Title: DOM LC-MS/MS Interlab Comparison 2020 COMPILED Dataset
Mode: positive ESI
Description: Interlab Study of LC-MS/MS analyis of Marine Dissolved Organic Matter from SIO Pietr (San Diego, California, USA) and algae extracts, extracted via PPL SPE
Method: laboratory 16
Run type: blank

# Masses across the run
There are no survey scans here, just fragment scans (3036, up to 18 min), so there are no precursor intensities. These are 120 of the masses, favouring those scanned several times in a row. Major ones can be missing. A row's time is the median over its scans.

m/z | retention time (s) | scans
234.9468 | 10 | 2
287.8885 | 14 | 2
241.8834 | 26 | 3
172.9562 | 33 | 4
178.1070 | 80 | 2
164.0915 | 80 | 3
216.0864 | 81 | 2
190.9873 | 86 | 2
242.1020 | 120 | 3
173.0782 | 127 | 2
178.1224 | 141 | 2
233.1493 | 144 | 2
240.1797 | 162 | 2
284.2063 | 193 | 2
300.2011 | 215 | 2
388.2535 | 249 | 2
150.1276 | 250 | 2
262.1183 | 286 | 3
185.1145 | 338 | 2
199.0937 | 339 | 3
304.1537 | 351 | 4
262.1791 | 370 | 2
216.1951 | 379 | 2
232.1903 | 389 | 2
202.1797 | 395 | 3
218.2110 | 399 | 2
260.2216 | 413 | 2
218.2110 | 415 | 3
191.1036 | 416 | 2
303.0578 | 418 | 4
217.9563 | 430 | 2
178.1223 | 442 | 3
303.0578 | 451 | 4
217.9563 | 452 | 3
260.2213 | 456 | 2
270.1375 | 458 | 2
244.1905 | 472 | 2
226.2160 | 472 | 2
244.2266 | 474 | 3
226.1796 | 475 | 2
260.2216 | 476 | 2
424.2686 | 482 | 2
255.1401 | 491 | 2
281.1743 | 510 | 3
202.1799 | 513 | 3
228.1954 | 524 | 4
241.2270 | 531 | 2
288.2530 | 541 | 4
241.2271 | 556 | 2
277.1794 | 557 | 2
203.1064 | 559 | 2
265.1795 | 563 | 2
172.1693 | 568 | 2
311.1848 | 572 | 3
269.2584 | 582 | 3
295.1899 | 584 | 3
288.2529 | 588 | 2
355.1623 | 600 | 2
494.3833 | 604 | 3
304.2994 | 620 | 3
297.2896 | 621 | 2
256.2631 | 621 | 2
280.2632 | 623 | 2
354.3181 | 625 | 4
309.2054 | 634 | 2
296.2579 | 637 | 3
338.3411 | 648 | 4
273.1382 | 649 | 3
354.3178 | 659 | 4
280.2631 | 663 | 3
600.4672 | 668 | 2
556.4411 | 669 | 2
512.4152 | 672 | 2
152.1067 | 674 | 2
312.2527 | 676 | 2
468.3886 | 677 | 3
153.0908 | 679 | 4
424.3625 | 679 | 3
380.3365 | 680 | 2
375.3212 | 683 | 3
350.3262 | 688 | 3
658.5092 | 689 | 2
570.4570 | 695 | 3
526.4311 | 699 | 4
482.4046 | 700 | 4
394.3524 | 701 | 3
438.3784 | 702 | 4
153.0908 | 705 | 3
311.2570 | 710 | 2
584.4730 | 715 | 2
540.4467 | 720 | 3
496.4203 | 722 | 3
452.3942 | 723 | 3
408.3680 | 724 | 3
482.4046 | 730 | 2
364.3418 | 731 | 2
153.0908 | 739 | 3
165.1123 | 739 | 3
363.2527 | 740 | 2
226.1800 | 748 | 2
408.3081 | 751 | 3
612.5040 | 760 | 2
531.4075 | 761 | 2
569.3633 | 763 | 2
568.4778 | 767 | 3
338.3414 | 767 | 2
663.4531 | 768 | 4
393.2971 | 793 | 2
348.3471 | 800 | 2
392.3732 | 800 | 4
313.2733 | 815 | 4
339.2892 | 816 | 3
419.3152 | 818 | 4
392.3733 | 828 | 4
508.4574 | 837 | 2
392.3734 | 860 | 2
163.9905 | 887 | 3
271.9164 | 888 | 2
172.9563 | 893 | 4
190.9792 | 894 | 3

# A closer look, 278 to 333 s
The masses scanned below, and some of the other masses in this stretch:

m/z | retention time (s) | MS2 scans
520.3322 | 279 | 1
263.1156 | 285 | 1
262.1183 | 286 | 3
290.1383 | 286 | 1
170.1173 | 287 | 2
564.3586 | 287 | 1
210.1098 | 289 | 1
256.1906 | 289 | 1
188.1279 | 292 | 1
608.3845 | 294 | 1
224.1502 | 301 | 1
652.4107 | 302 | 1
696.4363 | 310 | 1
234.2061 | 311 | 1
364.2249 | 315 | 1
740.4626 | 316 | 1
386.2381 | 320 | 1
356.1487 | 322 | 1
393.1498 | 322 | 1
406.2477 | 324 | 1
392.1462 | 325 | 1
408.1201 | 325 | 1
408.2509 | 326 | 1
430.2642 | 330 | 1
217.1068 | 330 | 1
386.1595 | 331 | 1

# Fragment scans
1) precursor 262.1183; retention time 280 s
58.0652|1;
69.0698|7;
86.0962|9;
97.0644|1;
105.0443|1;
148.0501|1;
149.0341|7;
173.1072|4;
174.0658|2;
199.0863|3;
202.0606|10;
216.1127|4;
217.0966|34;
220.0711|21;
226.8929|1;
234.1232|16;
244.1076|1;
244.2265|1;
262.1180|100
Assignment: [M+H]+, C13H15N3O3, C1(=O)NC(c2ncccc2C(=O)O)=NC1(C)C(C)C, Imazapyr [level 2] Isomers are not excluded.
Peak assignments: 69.0698 = C5H9+; 86.0962 = C5H12N+; 97.0644 = C6H9O+; 105.0443 = C6H5N2+; 148.0501 = C7H6N3O+; 149.0341 = C7H5N2O2+; 173.1072 = C11H13N2+ (loss of C2H3NO3); 174.0658 = C9H8N3O+ (loss of C4H8O2); 199.0863 = C12H11N2O+ (loss of CH5NO2); 202.0606 = C10H8N3O2+ (loss of C3H8O); 216.1127 = C12H14N3O+ (loss of CH2O2); 217.0966 = C12H13N2O2+ (loss of CH3NO); 220.0711 = C10H10N3O3+ (loss of C3H6); 234.1232 = C12H16N3O2+ (loss of CO); 244.1076 = C13H14N3O2+ (loss of H2O); 262.1180 = C13H16N3O3+ precursor

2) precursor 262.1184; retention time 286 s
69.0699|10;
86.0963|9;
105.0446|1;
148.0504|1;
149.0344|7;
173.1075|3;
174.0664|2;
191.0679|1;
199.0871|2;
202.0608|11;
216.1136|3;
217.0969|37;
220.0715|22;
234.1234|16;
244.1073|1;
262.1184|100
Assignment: Neutral formula C13H15N3O3 ([M+H]+); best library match Imazapyr, SMILES CC1(C(C)C)N=C(c2ncccc2C(=O)O)NC1=O.
Peak assignments: 69.0699 = C5H9+; 86.0963 = C5H12N+; 105.0446 = C6H5N2+; 148.0504 = C7H6N3O+; 149.0344 = C7H5N2O2+; 173.1075 = C11H13N2+ (loss of C2H3NO3); 174.0664 = C9H8N3O+ (loss of C4H8O2); 202.0608 = C10H8N3O2+ (loss of C3H8O); 216.1136 = C12H14N3O+ (loss of CH2O2); 217.0969 = C12H13N2O2+ (loss of CH3NO); 220.0715 = C10H10N3O3+ (loss of C3H6); 234.1234 = C12H16N3O2+ (loss of CO); 244.1073 = C13H14N3O2+ (loss of H2O); 262.1184 = C13H16N3O3+ precursor

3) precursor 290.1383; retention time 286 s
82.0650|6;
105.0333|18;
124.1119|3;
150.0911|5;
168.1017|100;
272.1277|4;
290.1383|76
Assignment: Level 2: Benzoylecgonine | C16H19NO4 | [M+H]+ | CN1C2CCC1C(C(=O)O)C(OC(=O)c1ccccc1)C2. (Benzenoids / Benzene and substituted derivatives).
Peak assignments: 82.0650 = C5H8N+; 105.0333 = C7H5O+ benzoyl; 124.1119 = C8H14N+; 150.0911 = C9H12NO+; 168.1017 = C9H14NO2+ (*C1CC2CCC(C1C(=O)O)N2C); 272.1277 = C16H18NO3+ (loss of H2O); 290.1383 = C16H20NO4+ precursor

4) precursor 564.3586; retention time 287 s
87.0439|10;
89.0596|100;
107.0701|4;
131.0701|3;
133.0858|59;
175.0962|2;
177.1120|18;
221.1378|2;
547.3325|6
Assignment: [M+NH4]+, C24H50O13, OCCOCCOCCOCCOCCOCCOCCOCCOCCOCCOCCOCCO, dodecaethylene glycol [level 2] Stereochemistry is not determined.
Peak assignments: 87.0439 = C4H7O2+; 89.0596 = C4H9O2+ (*CCOCCO); 131.0701 = C6H11O3+; 133.0858 = C6H13O3+ (*CCOCCOCCO); 175.0962 = C8H15O4+; 177.1120 = C8H17O4+ (*CCOCCOCCOCCO); 221.1378 = C10H21O5+ (*CCOCCOCCOCCOCCO); 547.3325 = C24H51O13+ (loss of NH3)

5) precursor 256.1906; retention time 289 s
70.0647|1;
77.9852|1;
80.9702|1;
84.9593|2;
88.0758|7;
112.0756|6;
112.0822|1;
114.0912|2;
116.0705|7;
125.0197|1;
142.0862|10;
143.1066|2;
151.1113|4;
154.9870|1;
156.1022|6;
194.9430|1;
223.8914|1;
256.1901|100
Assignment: The ion is C14H26NO3+.
Peak assignments: 70.0647 = C4H8N+; 88.0758 = C4H10NO+; 112.0756 = C6H10NO+; 114.0912 = C6H12NO+; 116.0705 = C5H10NO2+; 142.0862 = C7H12NO2+; 143.1066 = C8H15O2+; 151.1113 = C10H15O+; 156.1022 = C8H14NO2+; 256.1901 = C14H26NO3+ precursor

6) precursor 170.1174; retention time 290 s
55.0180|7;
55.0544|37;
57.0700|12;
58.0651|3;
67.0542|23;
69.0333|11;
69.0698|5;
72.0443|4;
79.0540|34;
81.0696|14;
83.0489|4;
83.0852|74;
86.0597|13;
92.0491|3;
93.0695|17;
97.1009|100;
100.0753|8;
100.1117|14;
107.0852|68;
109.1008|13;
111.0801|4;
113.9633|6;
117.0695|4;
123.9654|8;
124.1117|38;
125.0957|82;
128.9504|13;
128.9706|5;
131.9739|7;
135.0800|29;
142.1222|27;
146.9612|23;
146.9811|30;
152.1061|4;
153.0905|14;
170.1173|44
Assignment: The ion is C9H16NO2+.
Peak assignments: 55.0180 = C3H3O+; 55.0544 = C4H7+; 57.0700 = C4H9+; 67.0542 = C5H7+; 69.0333 = C4H5O+; 69.0698 = C5H9+; 79.0540 = C6H7+ (loss of C3H9NO2); 81.0696 = C6H9+ (loss of C3H7NO2); 83.0852 = C6H11+ (loss of C3H5NO2); 86.0597 = C4H8NO+ (loss of C5H8O); 93.0695 = C7H9+ (loss of C2H7NO2); 97.1009 = C7H13+ (loss of C2H3NO2); 100.0753 = C5H10NO+ (loss of C4H6O); 100.1117 = C6H14N+ (loss of C3H2O2); 107.0852 = C8H11+ (loss of CH5NO2); 109.1008 = C8H13+ (loss of CH3NO2); 111.0801 = C7H11O+ (loss of C2H5NO); 124.1117 = C8H14N+ (loss of CH2O2); 125.0957 = C8H13O+ (loss of CH3NO); 135.0800 = C9H11O+ (loss of H2O + NH3); 142.1222 = C8H16NO+ (loss of CO); 153.0905 = C9H13O2+ (loss of NH3); 170.1173 = C9H16NO2+ precursor

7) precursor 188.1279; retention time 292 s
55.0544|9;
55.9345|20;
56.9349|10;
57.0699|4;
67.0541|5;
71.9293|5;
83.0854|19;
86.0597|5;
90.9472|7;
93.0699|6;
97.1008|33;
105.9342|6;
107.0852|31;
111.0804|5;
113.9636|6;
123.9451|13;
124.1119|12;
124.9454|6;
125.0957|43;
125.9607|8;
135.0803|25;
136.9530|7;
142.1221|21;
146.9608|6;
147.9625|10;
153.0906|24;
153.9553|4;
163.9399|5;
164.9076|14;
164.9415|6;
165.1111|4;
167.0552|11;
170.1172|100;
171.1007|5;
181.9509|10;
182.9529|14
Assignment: C9H18NO3+; most likely C9H17NO3 as [M+H]+. No structure assigned. Likely class: Fatty Acyls.
Peak assignments: 55.0544 = C4H7+; 57.0699 = C4H9+; 67.0541 = C5H7+; 83.0854 = C6H11+; 86.0597 = C4H8NO+; 93.0699 = C7H9+; 97.1008 = C7H13+ (loss of C2H5NO3); 107.0852 = C8H11+; 111.0804 = C7H11O+ (loss of C2H7NO2); 124.1119 = C8H14N+ (loss of CH2O2 + H2O); 125.0957 = C8H13O+ (loss of CH5NO2); 135.0803 = C9H11O+ (loss of 2 H2O + NH3); 142.1221 = C8H16NO+ (loss of CH2O2); 153.0906 = C9H13O2+ (loss of H2O + NH3); 170.1172 = C9H16NO2+ (loss of H2O); 171.1007 = C9H15O3+ (loss of NH3)
Candidates for C9H17NO3 [M+H]+, with the chance of each: 9-amino-9-oxononanoic acid, NC(=O)CCCCCCCC(=O)O 52%; 8-amino-7-oxononanoic acid, CC(N)C(=O)CCCCCC(=O)O 7%; 8-amino-2-methyl-8-oxooctanoic acid, CC(CCCCCC(N)=O)C(=O)O 5%; something else 36%

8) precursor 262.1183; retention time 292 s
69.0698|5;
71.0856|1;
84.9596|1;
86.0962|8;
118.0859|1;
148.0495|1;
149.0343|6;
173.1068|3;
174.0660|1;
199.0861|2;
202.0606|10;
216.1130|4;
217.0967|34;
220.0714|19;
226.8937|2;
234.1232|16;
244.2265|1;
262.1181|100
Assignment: Neutral formula C13H15N3O3 ([M+H]+); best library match Imazapyr, SMILES CC(C)C1(C)N=C(c2ncccc2C(=O)O)NC1=O.
Peak assignments: 69.0698 = C5H9+; 86.0962 = C5H12N+; 148.0495 = C7H6N3O+; 149.0343 = C7H5N2O2+; 173.1068 = C11H13N2+ (loss of C2H3NO3); 174.0660 = C9H8N3O+ (loss of C4H8O2); 199.0861 = C12H11N2O+ (loss of CH5NO2); 202.0606 = C10H8N3O2+ (loss of C3H8O); 216.1130 = C12H14N3O+ (loss of CH2O2); 217.0967 = C12H13N2O2+ (loss of CH3NO); 220.0714 = C10H10N3O3+ (loss of C3H6); 234.1232 = C12H16N3O2+ (loss of CO); 262.1181 = C13H16N3O3+ precursor

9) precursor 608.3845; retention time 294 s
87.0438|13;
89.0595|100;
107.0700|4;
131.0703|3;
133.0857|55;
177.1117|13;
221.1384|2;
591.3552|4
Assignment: Level 3: C26H54O14 | [M+NH4]+ | HO-PEG13-OH or isomer | OCCOCCOCCOCCOCCOCCOCCOCCOCCOCCOCCOCCOCCO.
Peak assignments: 87.0438 = C4H7O2+; 89.0595 = C4H9O2+; 133.0857 = C6H13O3+; 177.1117 = C8H17O4+; 221.1384 = C10H21O5+; 591.3552 = C26H55O14+ (loss of NH3)

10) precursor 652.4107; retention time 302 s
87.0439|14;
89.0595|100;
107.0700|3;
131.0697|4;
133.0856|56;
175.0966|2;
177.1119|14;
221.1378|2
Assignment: Tentative: HO-PEG14-OH (C28H58O15, [M+NH4]+), OCCOCCOCCOCCOCCOCCOCCOCCOCCOCCOCCOCCOCCOCCO, or a close isomer.
Peak assignments: 87.0439 = C4H7O2+; 89.0595 = C4H9O2+; 131.0697 = C6H11O3+; 133.0856 = C6H13O3+; 175.0966 = C8H15O4+; 177.1119 = C8H17O4+; 221.1378 = C10H21O5+

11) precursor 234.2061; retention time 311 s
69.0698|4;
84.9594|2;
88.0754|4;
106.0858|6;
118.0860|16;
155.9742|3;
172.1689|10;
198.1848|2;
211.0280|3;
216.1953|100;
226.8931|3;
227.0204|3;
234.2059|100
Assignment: C12H28NO3+; most likely C12H27NO3 as [M+H]+. No structure assigned.
Peak assignments: 88.0754 = C4H10NO+; 106.0858 = C4H12NO2+; 118.0860 = C5H12NO2+; 172.1689 = C10H22NO+ (loss of C2H6O2); 216.1953 = C12H26NO2+ (loss of H2O); 234.2059 = C12H28NO3+ precursor
Candidates for C12H27NO3 [M+H]+, with the chance of each: 1-[bis(2-hydroxyethyl)amino]octan-2-ol, CCCCCCC(O)CN(CCO)CCO 7%; CCCCCC(O)CCN(CCO)CCO (in silico) 3%; something else 90%

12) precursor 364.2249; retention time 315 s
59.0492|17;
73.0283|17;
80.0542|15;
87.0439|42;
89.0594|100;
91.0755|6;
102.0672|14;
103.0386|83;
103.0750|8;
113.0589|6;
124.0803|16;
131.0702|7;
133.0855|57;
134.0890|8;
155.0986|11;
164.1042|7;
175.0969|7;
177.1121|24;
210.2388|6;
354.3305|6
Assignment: No confident formula. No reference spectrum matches.

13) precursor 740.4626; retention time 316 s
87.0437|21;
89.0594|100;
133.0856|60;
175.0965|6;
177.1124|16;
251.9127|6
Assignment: Likely HO-PEG16-OH, OCCOCCOCCOCCOCCOCCOCCOCCOCCOCCOCCOCCOCCOCCOCCOCCO (C32H66O17, [M+NH4]+). Likely class: Organooxygen compounds.
Peak assignments: 87.0437 = C4H7O2+; 89.0594 = C4H9O2+ (*CCOCCO); 133.0856 = C6H13O3+ (*CCOCCOCCO); 175.0965 = C8H15O4+; 177.1124 = C8H17O4+ (*CCOCCOCCOCCO)
Candidates for C32H66O17 [M+NH4]+, with the chance of each: HO-PEG16-OH, OCCOCCOCCOCCOCCOCCOCCOCCOCCOCCOCCOCCOCCOCCOCCOCCO 83%; something else 17%

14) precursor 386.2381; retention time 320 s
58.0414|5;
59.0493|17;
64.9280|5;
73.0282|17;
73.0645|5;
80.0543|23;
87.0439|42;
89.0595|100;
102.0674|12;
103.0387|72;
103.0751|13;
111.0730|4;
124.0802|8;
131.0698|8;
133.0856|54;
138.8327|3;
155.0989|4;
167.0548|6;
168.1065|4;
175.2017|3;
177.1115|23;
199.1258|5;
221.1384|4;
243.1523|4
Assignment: C16H36NO9+; most likely C16H32O9 as [M+NH4]+. No structure assigned.
Peak assignments: 59.0493 = C3H7O+; 73.0282 = C3H5O2+; 73.0645 = C4H9O+; 87.0439 = C4H7O2+; 89.0595 = C4H9O2+; 103.0387 = C4H7O3+; 103.0751 = C5H11O2+; 131.0698 = C6H11O3+; 133.0856 = C6H13O3+; 167.0548 = C5H11O6+; 177.1115 = C8H17O4+; 221.1384 = C10H21O5+

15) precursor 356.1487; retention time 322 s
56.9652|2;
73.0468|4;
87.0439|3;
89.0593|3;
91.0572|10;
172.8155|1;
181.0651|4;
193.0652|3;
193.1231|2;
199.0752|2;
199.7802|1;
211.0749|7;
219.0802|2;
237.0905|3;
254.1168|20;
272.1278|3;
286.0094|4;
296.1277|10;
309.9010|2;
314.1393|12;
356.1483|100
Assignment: C20H22NO5+; most likely C20H21NO5 as [M+H]+. No structure assigned. Likely class: Morphinans.
Peak assignments: 87.0439 = C4H7O2+; 181.0651 = C13H9O+; 193.0652 = C14H9O+; 199.0752 = C13H11O2+; 211.0749 = C14H11O2+; 219.0802 = C16H11O+; 237.0905 = C16H13O2+; 254.1168 = C16H16NO2+; 272.1278 = C16H18NO3+ (loss of C4H4O2); 296.1277 = C18H18NO3+ (loss of C2H4O2); 356.1483 = C20H22NO5+ precursor
Candidates for C20H21NO5 [M+H]+, with the chance of each: CC(=O)Oc1ccc2c3c1OC1C(OC(C)=O)C=CC4C(C2)NCCC341 (in silico) 12%; CC(=O)OC1C=CC2C3Cc4ccc(O)c5c4C2(CCN3C(C)=O)C1O5 6%; CC(=O)Oc1ccc2c3c1OC1C(=O)CCC4C(C2)N(C(C)=O)CCC314 4%; something else 78%

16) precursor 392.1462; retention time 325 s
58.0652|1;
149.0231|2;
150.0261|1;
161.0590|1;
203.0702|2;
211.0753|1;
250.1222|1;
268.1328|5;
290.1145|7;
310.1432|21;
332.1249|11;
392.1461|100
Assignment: Likely Diacetylmorphine (Heroin), CC(=O)Oc1ccc2c3c1OC1C(OC(C)=O)C=CC4C(C2)N(C)CCC341 (C21H23NO5, [M+Na]+). Likely class: Morphinans.
Peak assignments: 58.0652 = C3H8N+; 149.0231 = C8H5O3+; 203.0702 = C12H11O3+; 268.1328 = C17H18NO2+; 290.1145 = C17H17NNaO2+; 310.1432 = C19H20NO3+ (loss of C2H3NaO2); 332.1249 = C19H19NNaO3+ (loss of C2H4O2); 392.1461 = C21H23NNaO5+ precursor
Candidates for C21H23NO5 [M+Na]+, with the chance of each: Diacetylmorphine (Heroin), CC(=O)Oc1ccc2c3c1OC1C(OC(C)=O)C=CC4C(C2)N(C)CCC341 81%; CC(=O)OC12CCC(=O)C3Oc4c(C)ccc5c4C31CCN(C(C)=O)C2C5 6%; COc1ccc2c3c1OC1C(OC(C)=O)=CCC4C(C2)N(C(C)=O)CCC314 3%; something else 10%

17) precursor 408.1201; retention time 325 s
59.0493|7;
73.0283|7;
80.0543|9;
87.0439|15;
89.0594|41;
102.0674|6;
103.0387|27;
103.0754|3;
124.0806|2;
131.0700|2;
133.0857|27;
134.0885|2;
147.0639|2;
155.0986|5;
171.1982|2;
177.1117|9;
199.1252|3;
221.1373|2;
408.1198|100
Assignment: Comes out with scan 16, and the two masses fit one molecule, C21H23NO5, as [M+Na]+ there and [M+K]+ here. Without that clue: Ion C16H21F3N3O4S+; neutral C16H20F3N3O4S, RDBE 7; structure open.
Peak assignments: 59.0493 = C3H7O+; 73.0283 = C3H5O2+; 87.0439 = C4H7O2+; 103.0387 = C4H7O3+; 103.0754 = C5H11O2+; 131.0700 = C6H11O3+; 155.0986 = C5H13F2N2O+; 408.1198 = C16H21F3N3O4S+ precursor

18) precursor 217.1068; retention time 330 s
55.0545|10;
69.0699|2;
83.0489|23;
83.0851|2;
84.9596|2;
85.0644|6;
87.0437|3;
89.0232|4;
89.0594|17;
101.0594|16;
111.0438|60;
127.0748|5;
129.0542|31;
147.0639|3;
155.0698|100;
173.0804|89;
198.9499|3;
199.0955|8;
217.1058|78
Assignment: The ion is C10H17O5+.
Peak assignments: 55.0545 = C4H7+; 83.0489 = C5H7O+; 85.0644 = C5H9O+; 89.0594 = C4H9O2+; 101.0594 = C5H9O2+; 111.0438 = C6H7O2+; 127.0748 = C7H11O2+ (loss of C3H6O3); 129.0542 = C6H9O3+ (loss of C4H8O2); 155.0698 = C8H11O3+ (loss of C2H6O2); 173.0804 = C8H13O4+ (loss of C2H4O); 199.0955 = C10H15O4+ (loss of H2O); 217.1058 = C10H17O5+ precursor

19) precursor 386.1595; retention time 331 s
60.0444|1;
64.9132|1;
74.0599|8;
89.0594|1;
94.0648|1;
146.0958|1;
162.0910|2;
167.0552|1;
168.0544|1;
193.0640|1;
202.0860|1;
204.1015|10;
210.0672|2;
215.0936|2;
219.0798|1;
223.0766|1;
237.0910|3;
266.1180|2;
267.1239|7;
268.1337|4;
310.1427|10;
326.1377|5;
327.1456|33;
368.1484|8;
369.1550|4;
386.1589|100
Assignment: C21H24NO6+; most likely C21H23NO6 as [M+H]+. No structure assigned. Likely class: Morphinans.
Peak assignments: 60.0444 = C2H6NO+; 74.0599 = C3H8NO+; 162.0910 = C10H12NO+; 204.1015 = C12H14NO2+; 237.0910 = C16H13O2+; 267.1239 = C17H17NO2+•; 310.1427 = C19H20NO3+ (loss of C2H4O3); 326.1377 = C19H20NO4+ (loss of C2H4O2); 327.1456 = C19H21NO4+•; 368.1484 = C21H22NO5+ (loss of H2O); 369.1550 = C21H23NO5+•; 386.1589 = C21H24NO6+ precursor

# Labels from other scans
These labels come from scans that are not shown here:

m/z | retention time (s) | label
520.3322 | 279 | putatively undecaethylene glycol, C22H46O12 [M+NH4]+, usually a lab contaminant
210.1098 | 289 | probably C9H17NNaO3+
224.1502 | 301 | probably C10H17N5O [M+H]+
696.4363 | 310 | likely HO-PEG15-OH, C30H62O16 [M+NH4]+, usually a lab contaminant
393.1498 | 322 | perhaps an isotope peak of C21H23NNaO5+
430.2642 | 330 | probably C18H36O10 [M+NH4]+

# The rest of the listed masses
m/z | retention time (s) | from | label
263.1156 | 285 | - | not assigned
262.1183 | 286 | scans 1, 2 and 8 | putatively Imazapyr, C13H15N3O3 [M+H]+
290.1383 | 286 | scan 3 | putatively Benzoylecgonine, C16H19NO4 [M+H]+
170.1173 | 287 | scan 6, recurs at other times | C9H16NO2+ (perhaps background, or a peak's tail)
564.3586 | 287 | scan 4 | putatively dodecaethylene glycol, C24H50O13 [M+NH4]+, usually a lab contaminant
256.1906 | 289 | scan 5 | C14H26NO3+
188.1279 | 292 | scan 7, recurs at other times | probably C9H17NO3 [M+H]+ (perhaps background, or a peak's tail)
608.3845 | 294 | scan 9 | tentatively HO-PEG13-OH or an isomer, C26H54O14 [M+NH4]+, usually a lab contaminant
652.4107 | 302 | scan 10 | tentatively HO-PEG14-OH or an isomer, C28H58O15 [M+NH4]+, usually a lab contaminant
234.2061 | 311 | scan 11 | probably C12H27NO3 [M+H]+
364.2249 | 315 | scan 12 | not assigned
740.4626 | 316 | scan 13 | likely HO-PEG16-OH, C32H66O17 [M+NH4]+, usually a lab contaminant
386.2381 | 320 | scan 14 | probably C16H32O9 [M+NH4]+
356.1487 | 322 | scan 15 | probably C20H21NO5 [M+H]+
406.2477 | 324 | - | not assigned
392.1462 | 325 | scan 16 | likely Diacetylmorphine (Heroin), C21H23NO5 [M+Na]+
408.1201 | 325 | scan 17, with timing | C16H21F3N3O4S+, though it may just be [M+K]+ of the molecule that gives 392.1462 (likely Diacetylmorphine (Heroin))
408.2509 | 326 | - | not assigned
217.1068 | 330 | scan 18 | C10H17O5+
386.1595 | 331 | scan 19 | probably C21H23NO6 [M+H]+